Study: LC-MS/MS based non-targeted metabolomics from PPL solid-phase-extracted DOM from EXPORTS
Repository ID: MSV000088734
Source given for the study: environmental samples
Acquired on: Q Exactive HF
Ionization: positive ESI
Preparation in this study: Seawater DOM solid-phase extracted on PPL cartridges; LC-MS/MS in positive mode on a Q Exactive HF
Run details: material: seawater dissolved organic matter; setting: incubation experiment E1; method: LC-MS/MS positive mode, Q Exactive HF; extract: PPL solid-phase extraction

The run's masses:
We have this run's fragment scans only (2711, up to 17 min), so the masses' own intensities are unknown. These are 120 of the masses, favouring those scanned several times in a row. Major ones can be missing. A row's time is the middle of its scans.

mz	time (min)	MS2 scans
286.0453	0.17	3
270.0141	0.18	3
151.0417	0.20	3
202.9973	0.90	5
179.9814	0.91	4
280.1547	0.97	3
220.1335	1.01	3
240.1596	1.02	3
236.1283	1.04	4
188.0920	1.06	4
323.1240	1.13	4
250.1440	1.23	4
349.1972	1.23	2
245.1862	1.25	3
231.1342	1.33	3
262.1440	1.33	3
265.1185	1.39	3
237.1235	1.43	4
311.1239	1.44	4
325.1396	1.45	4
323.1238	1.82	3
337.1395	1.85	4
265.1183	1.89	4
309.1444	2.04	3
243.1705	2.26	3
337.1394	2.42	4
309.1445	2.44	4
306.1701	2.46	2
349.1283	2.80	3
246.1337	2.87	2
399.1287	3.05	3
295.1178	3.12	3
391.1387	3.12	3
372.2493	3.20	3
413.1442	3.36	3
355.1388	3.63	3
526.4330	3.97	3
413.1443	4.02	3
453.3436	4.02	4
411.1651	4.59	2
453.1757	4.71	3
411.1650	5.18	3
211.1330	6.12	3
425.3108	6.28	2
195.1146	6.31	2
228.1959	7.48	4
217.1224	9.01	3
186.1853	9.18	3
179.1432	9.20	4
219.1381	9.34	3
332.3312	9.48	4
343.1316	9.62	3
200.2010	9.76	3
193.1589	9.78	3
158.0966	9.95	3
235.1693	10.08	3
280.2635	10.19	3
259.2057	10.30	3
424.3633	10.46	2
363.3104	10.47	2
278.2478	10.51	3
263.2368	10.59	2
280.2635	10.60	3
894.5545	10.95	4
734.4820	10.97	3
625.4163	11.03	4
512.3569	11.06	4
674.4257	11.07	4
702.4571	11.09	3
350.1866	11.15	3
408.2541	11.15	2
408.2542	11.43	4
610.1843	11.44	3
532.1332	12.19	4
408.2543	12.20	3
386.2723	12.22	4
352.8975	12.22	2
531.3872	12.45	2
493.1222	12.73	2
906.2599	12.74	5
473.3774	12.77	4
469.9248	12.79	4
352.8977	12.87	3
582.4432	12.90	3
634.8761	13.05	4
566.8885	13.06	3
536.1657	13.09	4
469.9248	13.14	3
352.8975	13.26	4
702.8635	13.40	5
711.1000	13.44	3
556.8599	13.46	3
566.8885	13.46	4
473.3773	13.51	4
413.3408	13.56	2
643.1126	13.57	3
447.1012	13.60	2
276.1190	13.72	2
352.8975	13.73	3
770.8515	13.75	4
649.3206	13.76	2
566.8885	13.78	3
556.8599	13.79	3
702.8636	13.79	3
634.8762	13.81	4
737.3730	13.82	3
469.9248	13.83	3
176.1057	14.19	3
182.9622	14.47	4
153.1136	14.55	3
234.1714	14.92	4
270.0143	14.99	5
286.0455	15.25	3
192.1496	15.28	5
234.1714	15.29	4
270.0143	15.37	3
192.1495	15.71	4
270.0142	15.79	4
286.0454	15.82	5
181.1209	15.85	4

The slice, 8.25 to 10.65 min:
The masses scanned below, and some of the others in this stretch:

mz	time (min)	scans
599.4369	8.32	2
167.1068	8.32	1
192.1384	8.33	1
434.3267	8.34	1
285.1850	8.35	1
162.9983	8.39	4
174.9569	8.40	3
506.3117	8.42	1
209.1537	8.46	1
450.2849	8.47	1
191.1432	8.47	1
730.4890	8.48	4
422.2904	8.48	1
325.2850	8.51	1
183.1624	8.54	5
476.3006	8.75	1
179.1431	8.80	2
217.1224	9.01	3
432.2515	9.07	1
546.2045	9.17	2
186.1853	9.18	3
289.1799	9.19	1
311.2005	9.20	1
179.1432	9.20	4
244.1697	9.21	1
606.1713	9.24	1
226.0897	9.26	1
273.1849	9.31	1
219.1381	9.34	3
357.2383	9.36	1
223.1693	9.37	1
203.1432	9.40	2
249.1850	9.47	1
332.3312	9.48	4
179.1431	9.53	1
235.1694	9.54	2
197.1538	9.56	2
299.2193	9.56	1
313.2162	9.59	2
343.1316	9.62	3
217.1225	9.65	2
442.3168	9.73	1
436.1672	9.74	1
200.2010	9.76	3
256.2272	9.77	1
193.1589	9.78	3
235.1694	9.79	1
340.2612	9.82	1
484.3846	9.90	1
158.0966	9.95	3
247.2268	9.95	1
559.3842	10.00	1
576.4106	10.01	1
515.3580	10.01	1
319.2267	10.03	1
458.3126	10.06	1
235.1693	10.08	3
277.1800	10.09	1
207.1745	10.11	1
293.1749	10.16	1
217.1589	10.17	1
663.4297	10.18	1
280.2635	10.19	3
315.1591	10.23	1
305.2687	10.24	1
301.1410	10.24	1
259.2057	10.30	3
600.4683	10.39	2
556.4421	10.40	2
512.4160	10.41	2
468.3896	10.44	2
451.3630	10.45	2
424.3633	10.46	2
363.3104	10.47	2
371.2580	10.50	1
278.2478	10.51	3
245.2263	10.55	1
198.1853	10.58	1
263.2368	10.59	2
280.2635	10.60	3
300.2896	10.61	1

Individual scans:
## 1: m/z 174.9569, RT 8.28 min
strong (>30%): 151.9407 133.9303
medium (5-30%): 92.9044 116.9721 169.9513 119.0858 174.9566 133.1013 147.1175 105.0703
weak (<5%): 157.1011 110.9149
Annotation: Reads as inorganic or metal-containing ion.

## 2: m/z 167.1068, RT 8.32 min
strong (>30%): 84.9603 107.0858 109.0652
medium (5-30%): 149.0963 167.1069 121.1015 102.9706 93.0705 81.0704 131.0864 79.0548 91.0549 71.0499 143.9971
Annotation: Composition C10H15O2+; not identified further.

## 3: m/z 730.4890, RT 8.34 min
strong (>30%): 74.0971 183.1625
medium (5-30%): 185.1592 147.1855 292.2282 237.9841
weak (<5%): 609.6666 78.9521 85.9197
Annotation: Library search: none. Formula candidates: C42H68NO9+ 0.50. If right, neutral C42H67NO9, [M+H]+. Assuming C42H68NO9+: fragments: 292.2282 C18H30NO2+, 74.0971 C4H12N+.

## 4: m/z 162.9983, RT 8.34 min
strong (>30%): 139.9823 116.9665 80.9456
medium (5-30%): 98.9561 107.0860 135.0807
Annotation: Reads as inorganic or metal-containing ion.

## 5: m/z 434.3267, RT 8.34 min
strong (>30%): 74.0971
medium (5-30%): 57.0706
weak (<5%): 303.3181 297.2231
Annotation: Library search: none. Formula candidates: C26H44NO4+ 0.69. If right, neutral C26H43NO4, [M+H]+. Assuming C26H44NO4+: assigned ions: 74.0971 C4H12N+, 57.0706 C4H9+.

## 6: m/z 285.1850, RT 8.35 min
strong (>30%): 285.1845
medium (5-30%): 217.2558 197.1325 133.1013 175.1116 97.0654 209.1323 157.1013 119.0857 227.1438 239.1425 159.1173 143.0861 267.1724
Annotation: Fragment formulas: 197.1325 C15H17+, 133.1013 C10H13+. Composition C19H25O2+; not identified further.
Chance of each structure:
  Androsta-4,6-diene-3,17-dione, CC12CCC3C(C=CC4=CC(=O)CCC43C)C1CCC2=O as [M+H]+ 25%
  6beta-hydroxyandrost-4-ene-3,17-dione, CC12CCC3C(CC(O)C4=CC(=O)CCC43C)C1CCC2=O as [M+H-H2O]+ 4%
  CC12CCC3C4(C)CCC(=O)C=C4CCC3(O)C1CCC2=O as [M+H-H2O]+ 3%
  something else 68%

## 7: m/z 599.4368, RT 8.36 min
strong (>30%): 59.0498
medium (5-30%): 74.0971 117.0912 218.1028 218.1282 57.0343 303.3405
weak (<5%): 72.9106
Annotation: Fragment formulas: 117.0912 C6H13O2+, 59.0498 C3H7O+. Likely PPG (10), CC(O)COC(C)COC(C)COC(C)COC(C)COC(C)COC(C)COC(C)COC(C)COC(C)CO or a close isomer (C30H62O11, [M+H]+). Likely class: Organooxygen compounds.
Chance of each structure for C30H62O11 [M+H]+:
  PPG (10), CC(O)COC(C)COC(C)COC(C)COC(C)COC(C)COC(C)COC(C)COC(C)COC(C)CO 45%
  CC(O)COC(C)COC(C)COC(C)COC(C)COCC(C)OCC(C)OCC(C)OCC(C)OCC(C)O 11%
  something else 44%

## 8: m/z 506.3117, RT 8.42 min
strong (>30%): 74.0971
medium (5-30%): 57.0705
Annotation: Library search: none. Formula candidates: C28H44NO7+ 0.63. Assuming C28H44NO7+: assigned ions: 74.0971 C4H12N+, 57.0705 C4H9+.

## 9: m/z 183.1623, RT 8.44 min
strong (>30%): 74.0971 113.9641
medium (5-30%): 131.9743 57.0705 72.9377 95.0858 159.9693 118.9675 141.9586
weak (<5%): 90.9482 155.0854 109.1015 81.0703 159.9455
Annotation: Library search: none. No confident formula. Small ions: 74.0971 C4H12N+.

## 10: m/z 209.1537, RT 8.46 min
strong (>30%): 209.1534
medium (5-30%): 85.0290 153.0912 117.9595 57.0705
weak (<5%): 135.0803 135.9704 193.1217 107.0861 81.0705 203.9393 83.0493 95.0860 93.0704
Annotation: Fragments: 153.0912 C9H13O2+, 85.0290 C4H5O2+, 57.0705 C4H9+. Likely formula C13H20O2 ([M+H]+, ion C13H21O2+).

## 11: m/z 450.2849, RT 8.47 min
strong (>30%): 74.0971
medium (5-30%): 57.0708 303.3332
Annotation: Best ion formula, uncertain: C25H40NO6+. A better scan would help confirm this.

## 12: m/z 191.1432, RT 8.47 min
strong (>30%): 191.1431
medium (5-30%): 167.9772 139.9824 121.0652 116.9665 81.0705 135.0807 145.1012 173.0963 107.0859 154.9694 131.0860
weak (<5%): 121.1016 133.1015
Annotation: Composition C13H19O+; not identified further.

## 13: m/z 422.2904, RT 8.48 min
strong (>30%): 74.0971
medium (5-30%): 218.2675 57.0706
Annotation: Fragments: 74.0971 C4H12N+, 57.0706 C4H9+. Best ion formula, uncertain: C24H40NO5+.

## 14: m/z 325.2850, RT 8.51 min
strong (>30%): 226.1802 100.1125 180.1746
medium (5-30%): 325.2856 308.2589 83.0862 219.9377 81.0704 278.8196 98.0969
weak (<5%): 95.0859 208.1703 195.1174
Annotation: Assigned ions: 308.2589 C19H34NO2+, 226.1802 C13H24NO2+, 180.1746 C12H22N+, 100.1125 C6H14N+, 83.0862 C6H11+, 81.0704 C6H9+. Composition C19H37N2O2+; not identified further.

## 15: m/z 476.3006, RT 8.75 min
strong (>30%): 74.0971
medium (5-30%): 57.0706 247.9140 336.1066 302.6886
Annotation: Composition C27H42NO6+; not identified further.

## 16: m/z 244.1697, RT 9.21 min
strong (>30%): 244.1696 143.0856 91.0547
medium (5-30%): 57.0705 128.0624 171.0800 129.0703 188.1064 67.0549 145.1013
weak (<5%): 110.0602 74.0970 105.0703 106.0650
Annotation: Fragments: 143.0856 C11H11+, 91.0547 C7H7+. Composition C16H22NO+; not identified further.

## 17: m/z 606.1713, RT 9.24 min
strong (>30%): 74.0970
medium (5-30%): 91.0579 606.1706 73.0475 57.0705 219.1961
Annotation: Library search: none. No confident formula. Small ions: 74.0970 C4H12N+, 57.0705 C4H9+.

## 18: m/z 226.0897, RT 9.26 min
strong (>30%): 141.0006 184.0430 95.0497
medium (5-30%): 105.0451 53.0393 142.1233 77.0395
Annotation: Fragment formulas: 184.0430 C8H10NO2S+, 141.0006 C6H5O2S+, 95.0497 C6H7O+, 77.0395 C6H5+, 53.0393 C4H5+. Likely formula C11H15NO2S ([M+H]+, ion C11H16NO2S+).
Chance of each structure for C11H15NO2S [M+H]+:
  N-pent-4-en-2-ylbenzenesulfonamide, C=CCC(C)NS(=O)(=O)c1ccccc1 19%
  something else 81%

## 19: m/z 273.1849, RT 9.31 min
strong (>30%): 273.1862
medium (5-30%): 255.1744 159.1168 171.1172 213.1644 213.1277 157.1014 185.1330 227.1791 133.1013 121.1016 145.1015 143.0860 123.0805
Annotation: Fragment formulas: 255.1744 C18H23O+, 213.1644 C16H21+, 213.1277 C15H17O+, 171.1172 C13H15+, 159.1168 C12H15+, 157.1014 C12H13+. Composition C18H25O2+; not identified further.

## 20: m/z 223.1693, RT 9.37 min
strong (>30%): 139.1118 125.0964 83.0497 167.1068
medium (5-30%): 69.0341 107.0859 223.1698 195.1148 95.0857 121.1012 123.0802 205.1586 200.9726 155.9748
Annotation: Assigned product ions: 167.1068 C10H15O2+, 139.1118 C9H15O+, 125.0964 C8H13O+, 83.0497 C5H7O+. Composition C14H23O2+; not identified further.

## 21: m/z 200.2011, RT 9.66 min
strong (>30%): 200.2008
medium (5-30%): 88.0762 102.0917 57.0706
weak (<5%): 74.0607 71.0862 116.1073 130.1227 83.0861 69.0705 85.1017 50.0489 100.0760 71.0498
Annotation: Peaks explained: 102.0917 C5H12NO+, 88.0762 C4H10NO+. Composition C12H26NO+; not identified further. Likely class: Fatty Acyls.

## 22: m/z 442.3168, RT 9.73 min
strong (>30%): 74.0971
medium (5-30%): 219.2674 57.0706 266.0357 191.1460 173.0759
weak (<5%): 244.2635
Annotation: Assigned ions: 244.2635 C15H34NO+, 74.0971 C4H12N+, 57.0706 C4H9+. Best ion formula, uncertain: C24H44NO6+.

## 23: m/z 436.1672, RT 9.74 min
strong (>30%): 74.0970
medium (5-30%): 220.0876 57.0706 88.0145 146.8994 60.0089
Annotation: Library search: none. No confident formula. Small ions: 74.0970 C4H12N+, 57.0706 C4H9+.

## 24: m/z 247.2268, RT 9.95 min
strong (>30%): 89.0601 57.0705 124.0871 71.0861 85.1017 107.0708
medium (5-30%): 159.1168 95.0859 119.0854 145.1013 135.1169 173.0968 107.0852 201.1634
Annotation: Assigned ions: 71.0861 C5H11+, 57.0705 C4H9+. Likely formula C14H30O3 ([M+H]+, ion C14H31O3+).
Chance of each structure for C14H30O3 [M+H]+:
  2-(2-decoxyethoxy)ethanol, CCCCCCCCCCOCCOCCO 41%
  something else 59%

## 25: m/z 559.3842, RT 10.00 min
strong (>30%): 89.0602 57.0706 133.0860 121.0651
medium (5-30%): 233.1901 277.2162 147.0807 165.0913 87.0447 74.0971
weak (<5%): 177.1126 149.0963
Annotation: [M+H]+ of C30H54O9, probably Anapoe-X-114, CC(C)(C)CC(C)(C)c1ccc(OCCOCCOCCOCCOCCOCCOCCOCCO)cc1.
Chance of each structure for C30H54O9 [M+H]+:
  Anapoe-X-114, CC(C)(C)CC(C)(C)c1ccc(OCCOCCOCCOCCOCCOCCOCCOCCO)cc1 70%
  something else 30%

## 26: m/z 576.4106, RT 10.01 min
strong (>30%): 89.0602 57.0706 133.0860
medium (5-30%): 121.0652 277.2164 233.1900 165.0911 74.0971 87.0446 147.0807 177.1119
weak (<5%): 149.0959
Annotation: Elutes with scan 25, and the two masses fit one molecule, C30H54O9, as [M+H]+ there and [M+NH4]+ here. The ion is then C30H58NO9+.

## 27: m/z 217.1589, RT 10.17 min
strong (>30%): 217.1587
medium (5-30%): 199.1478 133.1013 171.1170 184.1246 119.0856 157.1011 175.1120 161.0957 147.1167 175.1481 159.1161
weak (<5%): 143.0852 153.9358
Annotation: Fragment formulas: 175.1120 C12H15O+, 171.1170 C13H15+, 161.0957 C11H13O+, 157.1011 C12H13+, 133.1013 C10H13+, 119.0856 C9H11+. Composition C15H21O+; not identified further.

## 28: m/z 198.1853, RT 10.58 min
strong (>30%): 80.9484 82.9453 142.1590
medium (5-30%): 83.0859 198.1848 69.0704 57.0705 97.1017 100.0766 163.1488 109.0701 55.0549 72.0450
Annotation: Likely formula C12H23NO ([M+H]+, ion C12H24NO+).

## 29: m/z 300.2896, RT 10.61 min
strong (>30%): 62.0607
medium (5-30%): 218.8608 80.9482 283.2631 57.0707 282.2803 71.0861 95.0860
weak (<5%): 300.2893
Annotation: Fragments: 62.0607 C2H8NO+, 57.0707 C4H9+. [M+H]+, C18H37NO2, C(CCC)CCCCCCCCCCCC(=O)NCCO, Palmitoylethanolamide [level 2] Chain, branch and double-bond positions are not determined. Compound class: Organic acids and derivatives / Carboximidic acids and derivatives.

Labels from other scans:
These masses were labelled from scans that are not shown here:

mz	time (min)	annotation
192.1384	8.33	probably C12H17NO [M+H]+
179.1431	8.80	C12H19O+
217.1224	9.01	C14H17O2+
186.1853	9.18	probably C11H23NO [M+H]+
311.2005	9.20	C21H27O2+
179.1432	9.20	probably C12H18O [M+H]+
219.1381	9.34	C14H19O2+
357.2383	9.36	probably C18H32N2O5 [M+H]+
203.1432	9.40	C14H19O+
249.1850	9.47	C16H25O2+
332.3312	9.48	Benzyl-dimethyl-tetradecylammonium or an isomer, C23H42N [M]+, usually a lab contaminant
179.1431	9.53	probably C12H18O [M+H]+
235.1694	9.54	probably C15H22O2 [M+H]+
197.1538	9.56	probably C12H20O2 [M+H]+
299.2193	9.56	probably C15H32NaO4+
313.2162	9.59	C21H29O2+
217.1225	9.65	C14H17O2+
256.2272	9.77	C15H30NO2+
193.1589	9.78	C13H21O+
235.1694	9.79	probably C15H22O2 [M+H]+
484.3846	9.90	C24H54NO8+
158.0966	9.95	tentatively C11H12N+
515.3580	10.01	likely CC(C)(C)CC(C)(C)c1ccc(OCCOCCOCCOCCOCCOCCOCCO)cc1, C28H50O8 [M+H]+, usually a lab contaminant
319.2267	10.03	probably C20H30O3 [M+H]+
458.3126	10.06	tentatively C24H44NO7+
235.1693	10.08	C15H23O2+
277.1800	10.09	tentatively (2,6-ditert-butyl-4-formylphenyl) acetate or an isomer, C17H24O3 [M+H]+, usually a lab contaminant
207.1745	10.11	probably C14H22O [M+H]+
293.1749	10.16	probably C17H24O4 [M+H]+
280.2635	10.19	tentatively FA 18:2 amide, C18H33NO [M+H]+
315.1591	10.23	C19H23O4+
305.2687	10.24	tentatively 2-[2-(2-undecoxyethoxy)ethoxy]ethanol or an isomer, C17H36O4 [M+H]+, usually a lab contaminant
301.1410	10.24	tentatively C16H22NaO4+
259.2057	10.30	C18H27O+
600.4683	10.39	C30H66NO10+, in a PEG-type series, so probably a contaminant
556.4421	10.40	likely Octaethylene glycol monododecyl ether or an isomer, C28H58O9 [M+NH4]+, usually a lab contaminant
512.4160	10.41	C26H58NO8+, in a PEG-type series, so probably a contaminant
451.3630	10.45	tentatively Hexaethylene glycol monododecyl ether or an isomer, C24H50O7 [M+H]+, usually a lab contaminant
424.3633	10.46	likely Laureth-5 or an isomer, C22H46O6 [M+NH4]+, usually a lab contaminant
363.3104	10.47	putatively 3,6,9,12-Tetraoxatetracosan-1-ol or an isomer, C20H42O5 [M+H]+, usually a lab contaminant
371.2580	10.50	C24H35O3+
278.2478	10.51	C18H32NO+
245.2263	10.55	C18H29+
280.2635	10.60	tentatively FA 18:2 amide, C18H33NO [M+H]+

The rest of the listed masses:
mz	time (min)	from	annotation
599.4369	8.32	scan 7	likely PPG (10) or an isomer, C30H62O11 [M+H]+, usually a lab contaminant
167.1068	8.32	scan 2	C10H15O2+
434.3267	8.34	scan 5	unknown
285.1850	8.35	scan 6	C19H25O2+
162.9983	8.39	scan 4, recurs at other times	probably an inorganic or metal-containing ion (perhaps background, or a peak's tail)
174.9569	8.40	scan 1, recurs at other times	probably an inorganic or metal-containing ion (perhaps background, or a peak's tail)
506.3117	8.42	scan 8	unknown
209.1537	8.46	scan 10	probably C13H20O2 [M+H]+
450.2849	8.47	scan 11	tentatively C25H40NO6+
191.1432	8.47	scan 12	probably C13H19O+
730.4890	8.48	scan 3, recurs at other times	unknown (perhaps background, or a peak's tail)
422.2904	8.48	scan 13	tentatively C24H40NO5+
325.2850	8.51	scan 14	C19H37N2O2+
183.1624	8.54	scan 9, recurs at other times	unknown (perhaps background, or a peak's tail)
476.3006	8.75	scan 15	C27H42NO6+
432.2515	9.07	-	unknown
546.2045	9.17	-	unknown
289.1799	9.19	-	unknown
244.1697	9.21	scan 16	C16H22NO+
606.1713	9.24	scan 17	unknown
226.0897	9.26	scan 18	probably C11H15NO2S [M+H]+
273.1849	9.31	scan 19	C18H25O2+
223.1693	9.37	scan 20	C14H23O2+
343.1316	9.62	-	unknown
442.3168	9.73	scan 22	tentatively C24H44NO6+
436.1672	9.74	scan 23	unknown
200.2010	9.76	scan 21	C12H26NO+
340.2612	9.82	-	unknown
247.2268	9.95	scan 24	probably C14H30O3 [M+H]+
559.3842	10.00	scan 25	likely Anapoe-X-114, C30H54O9 [M+H]+, usually a lab contaminant
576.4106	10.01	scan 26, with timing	probably [M+NH4]+ of the molecule that gives 559.3842 (likely Anapoe-X-114), usually a lab contaminant
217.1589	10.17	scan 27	C15H21O+
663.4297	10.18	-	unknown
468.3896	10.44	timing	probably [M+NH4]+ of the molecule that gives 451.3630 (tentatively Hexaethylene glycol monododecyl ether or an isomer), usually a lab contaminant
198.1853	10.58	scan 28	probably C12H23NO [M+H]+
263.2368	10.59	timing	probably [M+H-NH3]+ of the molecule that gives 280.2635 (tentatively FA 18:2 amide)
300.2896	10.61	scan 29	putatively Palmitoylethanolamide or an isomer, C18H37NO2 [M+H]+

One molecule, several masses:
- At 10.00 min, 2 masses probably come from one molecule, likely Anapoe-X-114 (C30H54O9), usually a lab contaminant: 559.3842 [M+H]+ and 576.4106 [M+NH4]+.
- At 10.45 min, 2 masses probably come from one molecule, tentatively Hexaethylene glycol monododecyl ether or an isomer (C24H50O7), usually a lab contaminant: 451.3630 [M+H]+ and 468.3896 [M+NH4]+.
- At 10.60 min, 2 masses probably come from one molecule, tentatively FA 18:2 amide (C18H33NO): 280.2635 [M+H]+ and 263.2368 [M+H-NH3]+.